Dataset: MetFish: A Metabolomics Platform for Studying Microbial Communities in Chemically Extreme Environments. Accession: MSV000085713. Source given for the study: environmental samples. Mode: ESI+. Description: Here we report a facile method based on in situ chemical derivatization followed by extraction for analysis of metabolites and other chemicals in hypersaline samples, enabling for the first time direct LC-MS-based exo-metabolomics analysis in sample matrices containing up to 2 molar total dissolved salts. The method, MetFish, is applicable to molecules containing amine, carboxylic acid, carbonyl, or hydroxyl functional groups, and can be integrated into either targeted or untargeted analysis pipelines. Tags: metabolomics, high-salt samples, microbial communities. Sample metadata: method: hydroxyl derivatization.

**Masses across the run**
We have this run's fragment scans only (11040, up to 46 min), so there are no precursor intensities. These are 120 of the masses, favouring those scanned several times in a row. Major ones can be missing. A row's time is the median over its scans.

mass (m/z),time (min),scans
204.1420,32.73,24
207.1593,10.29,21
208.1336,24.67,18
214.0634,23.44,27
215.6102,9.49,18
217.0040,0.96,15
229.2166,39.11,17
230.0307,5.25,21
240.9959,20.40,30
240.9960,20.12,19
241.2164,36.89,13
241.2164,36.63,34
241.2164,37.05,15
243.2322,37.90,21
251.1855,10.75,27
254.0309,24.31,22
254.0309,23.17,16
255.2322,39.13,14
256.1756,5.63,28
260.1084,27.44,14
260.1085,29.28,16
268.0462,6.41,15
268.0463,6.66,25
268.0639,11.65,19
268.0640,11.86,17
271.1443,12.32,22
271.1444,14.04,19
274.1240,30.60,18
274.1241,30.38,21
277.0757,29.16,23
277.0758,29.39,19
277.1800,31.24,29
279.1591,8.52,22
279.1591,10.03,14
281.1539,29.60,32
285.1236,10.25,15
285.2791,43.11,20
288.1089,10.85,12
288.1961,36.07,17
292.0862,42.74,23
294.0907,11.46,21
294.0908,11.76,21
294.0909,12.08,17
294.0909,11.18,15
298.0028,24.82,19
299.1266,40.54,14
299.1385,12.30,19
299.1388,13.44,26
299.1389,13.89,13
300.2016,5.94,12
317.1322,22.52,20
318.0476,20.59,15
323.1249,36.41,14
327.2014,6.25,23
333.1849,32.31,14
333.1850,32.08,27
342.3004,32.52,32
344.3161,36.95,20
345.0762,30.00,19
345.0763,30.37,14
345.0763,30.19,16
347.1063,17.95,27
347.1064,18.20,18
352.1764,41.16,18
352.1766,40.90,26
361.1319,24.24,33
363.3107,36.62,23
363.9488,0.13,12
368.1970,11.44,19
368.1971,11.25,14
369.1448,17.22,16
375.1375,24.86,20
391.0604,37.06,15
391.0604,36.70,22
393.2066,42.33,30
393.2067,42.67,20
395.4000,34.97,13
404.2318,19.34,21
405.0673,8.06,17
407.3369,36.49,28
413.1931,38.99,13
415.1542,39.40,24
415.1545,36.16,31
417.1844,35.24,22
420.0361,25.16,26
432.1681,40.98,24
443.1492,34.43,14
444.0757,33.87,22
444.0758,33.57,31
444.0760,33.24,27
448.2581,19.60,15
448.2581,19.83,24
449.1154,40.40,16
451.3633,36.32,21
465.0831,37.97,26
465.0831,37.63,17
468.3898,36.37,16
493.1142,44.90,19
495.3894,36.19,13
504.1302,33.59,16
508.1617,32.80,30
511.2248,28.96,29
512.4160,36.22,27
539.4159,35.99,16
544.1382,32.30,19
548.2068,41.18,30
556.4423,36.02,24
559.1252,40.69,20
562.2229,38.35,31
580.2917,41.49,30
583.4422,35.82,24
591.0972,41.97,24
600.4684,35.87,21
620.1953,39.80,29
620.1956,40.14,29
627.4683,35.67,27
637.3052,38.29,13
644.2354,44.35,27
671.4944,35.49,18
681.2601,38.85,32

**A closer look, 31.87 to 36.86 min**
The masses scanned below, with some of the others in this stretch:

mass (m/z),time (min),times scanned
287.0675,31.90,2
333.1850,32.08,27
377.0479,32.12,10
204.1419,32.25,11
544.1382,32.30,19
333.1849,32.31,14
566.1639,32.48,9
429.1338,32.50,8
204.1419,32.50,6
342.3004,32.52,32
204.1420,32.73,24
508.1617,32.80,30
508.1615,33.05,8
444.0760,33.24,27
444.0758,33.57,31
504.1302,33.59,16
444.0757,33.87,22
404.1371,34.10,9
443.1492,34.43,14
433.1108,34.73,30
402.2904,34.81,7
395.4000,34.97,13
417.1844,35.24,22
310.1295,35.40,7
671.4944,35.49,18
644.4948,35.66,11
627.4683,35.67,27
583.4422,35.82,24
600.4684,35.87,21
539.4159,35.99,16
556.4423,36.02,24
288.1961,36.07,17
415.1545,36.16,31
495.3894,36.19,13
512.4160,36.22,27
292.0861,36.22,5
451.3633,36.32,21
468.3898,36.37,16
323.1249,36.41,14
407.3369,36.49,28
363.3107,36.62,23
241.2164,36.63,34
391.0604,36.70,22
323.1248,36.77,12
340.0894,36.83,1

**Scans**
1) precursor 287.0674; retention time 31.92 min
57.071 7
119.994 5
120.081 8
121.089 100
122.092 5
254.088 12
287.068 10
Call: Small ions: 57.071 C4H9+. Candidate ion formulas, none certain: C15H15N2S2+ 0.33. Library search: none.

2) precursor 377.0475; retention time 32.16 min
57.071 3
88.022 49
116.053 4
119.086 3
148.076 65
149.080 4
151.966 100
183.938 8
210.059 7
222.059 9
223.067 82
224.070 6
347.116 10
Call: Candidate ion formulas, none certain: C13H17N2O7S2+ 0.19. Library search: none.

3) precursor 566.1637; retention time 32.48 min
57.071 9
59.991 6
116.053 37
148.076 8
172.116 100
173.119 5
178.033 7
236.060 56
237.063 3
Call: Small ions: 57.071 C4H9+. Candidate ion formulas, none certain: C33H28NO6S+ 0.09. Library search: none.

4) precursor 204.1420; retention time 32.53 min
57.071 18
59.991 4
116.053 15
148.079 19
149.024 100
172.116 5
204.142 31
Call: Ion formula C10H22NOS+; adduct and structure open. Some main peaks are unassigned, so the spectrum may be mixed.

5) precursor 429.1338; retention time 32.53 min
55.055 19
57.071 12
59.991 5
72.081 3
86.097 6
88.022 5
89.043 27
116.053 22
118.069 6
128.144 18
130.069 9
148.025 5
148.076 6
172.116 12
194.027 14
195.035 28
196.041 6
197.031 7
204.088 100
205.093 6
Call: Small ions: 128.144 C8H18N+, 86.097 C5H12N+, 57.071 C4H9+, 55.055 C4H7+. No confident formula. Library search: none.

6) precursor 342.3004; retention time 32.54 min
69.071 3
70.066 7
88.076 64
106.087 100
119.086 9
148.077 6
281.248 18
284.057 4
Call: C20H40NO3+; most likely C20H39NO3 as [M+H]+. No structure assigned. Class: Fatty Acyls.
Annotated peaks: 70.066 C4H8N+ | 88.076 C4H10NO+ | 106.087 C4H12NO2+ | 119.086 C9H11+ | 281.248 C18H33O2+ loss of C2H7NO

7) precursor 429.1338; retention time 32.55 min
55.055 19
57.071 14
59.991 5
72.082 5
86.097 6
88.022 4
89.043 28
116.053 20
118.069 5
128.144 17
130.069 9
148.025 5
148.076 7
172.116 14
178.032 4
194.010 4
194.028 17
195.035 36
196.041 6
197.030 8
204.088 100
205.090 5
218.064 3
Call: Small ions: 128.144 C8H18N+, 86.097 C5H12N+, 57.071 C4H9+, 55.055 C4H7+. No confident formula. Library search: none.

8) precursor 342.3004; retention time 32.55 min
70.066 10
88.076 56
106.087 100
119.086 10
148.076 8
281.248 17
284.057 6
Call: C20H40NO3+; most likely C20H39NO3 as [M+H]+. No structure assigned. Class: Fatty Acyls.
Annotated peaks: 70.066 C4H8N+ | 88.076 C4H10NO+ | 106.087 C4H12NO2+ | 119.086 C9H11+ | 281.248 C18H33O2+ loss of C2H7NO

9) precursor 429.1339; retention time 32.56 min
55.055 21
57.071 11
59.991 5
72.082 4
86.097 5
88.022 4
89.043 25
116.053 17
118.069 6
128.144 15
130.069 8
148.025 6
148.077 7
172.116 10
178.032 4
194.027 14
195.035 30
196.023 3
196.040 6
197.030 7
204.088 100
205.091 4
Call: Small ions: 128.144 C8H18N+, 86.097 C5H12N+, 57.071 C4H9+, 55.055 C4H7+. No confident formula. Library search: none.

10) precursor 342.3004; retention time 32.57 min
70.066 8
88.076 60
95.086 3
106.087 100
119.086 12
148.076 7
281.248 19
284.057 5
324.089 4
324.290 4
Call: C20H40NO3+; most likely C20H39NO3 as [M+H]+. No structure assigned. Class: Fatty Acyls.
Annotated peaks: 70.066 C4H8N+ | 88.076 C4H10NO+ | 106.087 C4H12NO2+ | 119.086 C9H11+ | 281.248 C18H33O2+ loss of C2H7NO

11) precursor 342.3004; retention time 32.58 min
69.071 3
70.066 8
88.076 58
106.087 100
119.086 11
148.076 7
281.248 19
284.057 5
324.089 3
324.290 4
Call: C20H40NO3+; most likely C20H39NO3 as [M+H]+. No structure assigned. Class: Fatty Acyls.
Annotated peaks: 70.066 C4H8N+ | 88.076 C4H10NO+ | 106.087 C4H12NO2+ | 119.086 C9H11+ | 281.248 C18H33O2+ loss of C2H7NO

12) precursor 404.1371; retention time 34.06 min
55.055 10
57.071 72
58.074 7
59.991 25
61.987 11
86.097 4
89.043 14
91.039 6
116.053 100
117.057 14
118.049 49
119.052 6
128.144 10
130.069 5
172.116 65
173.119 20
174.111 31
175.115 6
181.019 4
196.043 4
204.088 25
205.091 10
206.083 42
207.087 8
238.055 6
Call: Small ions: 128.144 C8H18N+, 118.049 C4H8NO3+, 91.039 C3H7O3+, 57.071 C4H9+, 55.055 C4H7+. Candidate ion formulas, none certain: C17H26NO8S+ 0.29. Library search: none.

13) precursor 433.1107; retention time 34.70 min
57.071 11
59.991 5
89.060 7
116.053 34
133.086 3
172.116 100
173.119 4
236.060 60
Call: Small ions: 89.060 C4H9O2+, 57.071 C4H9+. No confident formula. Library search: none.

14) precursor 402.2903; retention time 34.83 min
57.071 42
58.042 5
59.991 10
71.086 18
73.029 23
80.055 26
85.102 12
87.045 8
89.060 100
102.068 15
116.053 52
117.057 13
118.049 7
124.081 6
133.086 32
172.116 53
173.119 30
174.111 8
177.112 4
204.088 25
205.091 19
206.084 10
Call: Small ions: 118.049 C4H8NO3+, 89.060 C4H9O2+, 87.045 C4H7O2+, 85.102 C6H13+, 73.029 C3H5O2+, 71.086 C5H11+, 57.071 C4H9+. Commonly read as 89.060 (polyethylene glycol unit), though other structures fit. No confident formula. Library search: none.

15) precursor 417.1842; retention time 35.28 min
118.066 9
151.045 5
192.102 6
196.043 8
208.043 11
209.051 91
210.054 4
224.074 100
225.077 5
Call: C22H29N2O4S+; most likely C22H28N2O4S as [M+H]+. No structure assigned.
Annotated peaks: 118.066 C8H8N+ | 192.102 C11H14NO2+ | 196.043 C9H10NO2S+ | 208.043 C10H10NO2S+

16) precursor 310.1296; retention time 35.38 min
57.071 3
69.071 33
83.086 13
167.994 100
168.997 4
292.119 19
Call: C16H24NOS2+; most likely C16H23NOS2 as [M+H]+. No structure assigned. Class: Benzothiazoles.
Annotated peaks: 69.071 C5H9+ | 83.086 C6H11+ | 167.994 C7H6NS2+ loss of C9H18O | 292.119 C16H22NS2+ loss of H2O

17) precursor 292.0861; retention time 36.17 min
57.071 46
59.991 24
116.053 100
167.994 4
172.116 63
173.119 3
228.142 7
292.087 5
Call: Losses from the precursor: C6H8O6 to 116.053. Small ions: 57.071 C4H9+. Candidate ion formulas, none certain: C11H18NO6S+ 0.25. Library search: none.

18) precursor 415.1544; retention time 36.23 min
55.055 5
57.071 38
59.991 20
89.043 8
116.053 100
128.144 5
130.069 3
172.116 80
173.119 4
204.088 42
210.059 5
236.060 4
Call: Small ions: 128.144 C8H18N+, 57.071 C4H9+. No confident formula. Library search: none.

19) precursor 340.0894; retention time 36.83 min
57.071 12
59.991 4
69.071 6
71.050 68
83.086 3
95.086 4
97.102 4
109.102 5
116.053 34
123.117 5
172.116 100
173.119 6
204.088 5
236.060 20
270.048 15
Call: Small ions: 69.071 C5H9+, 57.071 C4H9+. Candidate ion formulas, none certain: C12H22NO6S2+ 0.14. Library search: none.

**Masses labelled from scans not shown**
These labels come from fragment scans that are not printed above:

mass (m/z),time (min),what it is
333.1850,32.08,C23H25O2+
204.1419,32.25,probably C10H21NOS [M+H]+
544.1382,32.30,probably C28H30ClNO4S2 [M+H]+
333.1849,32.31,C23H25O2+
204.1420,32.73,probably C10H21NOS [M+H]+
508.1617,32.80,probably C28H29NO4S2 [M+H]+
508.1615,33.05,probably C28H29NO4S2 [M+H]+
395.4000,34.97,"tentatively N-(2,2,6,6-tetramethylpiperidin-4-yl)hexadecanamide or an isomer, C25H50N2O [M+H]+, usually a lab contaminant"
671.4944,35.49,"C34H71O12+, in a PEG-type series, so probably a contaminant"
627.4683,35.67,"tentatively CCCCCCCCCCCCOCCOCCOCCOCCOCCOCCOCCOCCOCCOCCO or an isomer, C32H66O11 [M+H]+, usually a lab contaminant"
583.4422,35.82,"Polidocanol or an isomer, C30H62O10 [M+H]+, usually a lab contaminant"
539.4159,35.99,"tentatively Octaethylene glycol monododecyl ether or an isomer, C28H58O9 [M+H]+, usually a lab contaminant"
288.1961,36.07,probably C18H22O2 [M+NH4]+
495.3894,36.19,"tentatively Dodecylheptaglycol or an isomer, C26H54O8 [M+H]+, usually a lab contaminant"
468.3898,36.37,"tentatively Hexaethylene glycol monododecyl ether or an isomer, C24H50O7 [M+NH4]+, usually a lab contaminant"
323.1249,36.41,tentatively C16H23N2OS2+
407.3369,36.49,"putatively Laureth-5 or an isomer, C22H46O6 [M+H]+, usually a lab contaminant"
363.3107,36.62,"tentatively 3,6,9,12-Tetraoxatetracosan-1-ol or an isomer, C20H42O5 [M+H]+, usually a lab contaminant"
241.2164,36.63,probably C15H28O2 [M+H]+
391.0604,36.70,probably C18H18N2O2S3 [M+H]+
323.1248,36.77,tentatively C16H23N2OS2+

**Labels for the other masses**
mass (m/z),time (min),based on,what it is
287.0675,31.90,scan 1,unlabelled
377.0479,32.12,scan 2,unlabelled
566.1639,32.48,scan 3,unlabelled
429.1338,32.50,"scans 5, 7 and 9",unlabelled
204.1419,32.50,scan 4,probably C10H22NOS+ (the spectrum may be mixed)
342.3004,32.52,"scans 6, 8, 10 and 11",probably C20H39NO3 [M+H]+
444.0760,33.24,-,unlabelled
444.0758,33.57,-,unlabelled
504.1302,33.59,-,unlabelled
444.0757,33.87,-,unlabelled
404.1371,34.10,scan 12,unlabelled
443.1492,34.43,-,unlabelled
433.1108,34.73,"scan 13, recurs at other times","unlabelled (perhaps background, or a peak's tail)"
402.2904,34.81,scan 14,unlabelled
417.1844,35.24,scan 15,probably C22H28N2O4S [M+H]+
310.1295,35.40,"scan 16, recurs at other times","probably C16H23NOS2 [M+H]+ (perhaps background, or a peak's tail)"
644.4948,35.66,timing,"probably [M+NH4]+ of the molecule that gives 627.4683 (tentatively CCCCCCCCCCCCOCCOCCOCCOCCOCCOCCOCCOCCOCCOCCO or an isomer), usually a lab contaminant"
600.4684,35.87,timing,"probably [M+NH4]+ of the molecule that gives 583.4422 (Polidocanol or an isomer), usually a lab contaminant"
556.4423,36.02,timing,"probably [M+NH4]+ of the molecule that gives 539.4159 (tentatively Octaethylene glycol monododecyl ether or an isomer), usually a lab contaminant"
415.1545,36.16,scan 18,unlabelled
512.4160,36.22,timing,"probably [M+NH4]+ of the molecule that gives 495.3894 (tentatively Dodecylheptaglycol or an isomer), usually a lab contaminant"
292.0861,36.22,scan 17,unlabelled
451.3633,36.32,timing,"probably [M+H]+ of the molecule that gives 468.3898 (tentatively Hexaethylene glycol monododecyl ether or an isomer), usually a lab contaminant"
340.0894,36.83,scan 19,unlabelled

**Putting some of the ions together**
- At 35.67 min, 2 masses probably come from one molecule, tentatively CCCCCCCCCCCCOCCOCCOCCOCCOCCOCCOCCOCCOCCOCCO or an isomer (C32H66O11), usually a lab contaminant: 627.4683 [M+H]+ and 644.4948 [M+NH4]+.
- At 35.82 min, 2 masses probably come from one molecule, Polidocanol or an isomer (C30H62O10), usually a lab contaminant: 583.4422 [M+H]+ and 600.4684 [M+NH4]+.
- At 35.99 min, 2 masses probably come from one molecule, tentatively Octaethylene glycol monododecyl ether or an isomer (C28H58O9), usually a lab contaminant: 539.4159 [M+H]+ and 556.4423 [M+NH4]+.
- At 36.19 min, 2 masses probably come from one molecule, tentatively Dodecylheptaglycol or an isomer (C26H54O8), usually a lab contaminant: 495.3894 [M+H]+ and 512.4160 [M+NH4]+.
- At 36.37 min, 2 masses probably come from one molecule, tentatively Hexaethylene glycol monododecyl ether or an isomer (C24H50O7), usually a lab contaminant: 468.3898 [M+NH4]+ and 451.3633 [M+H]+.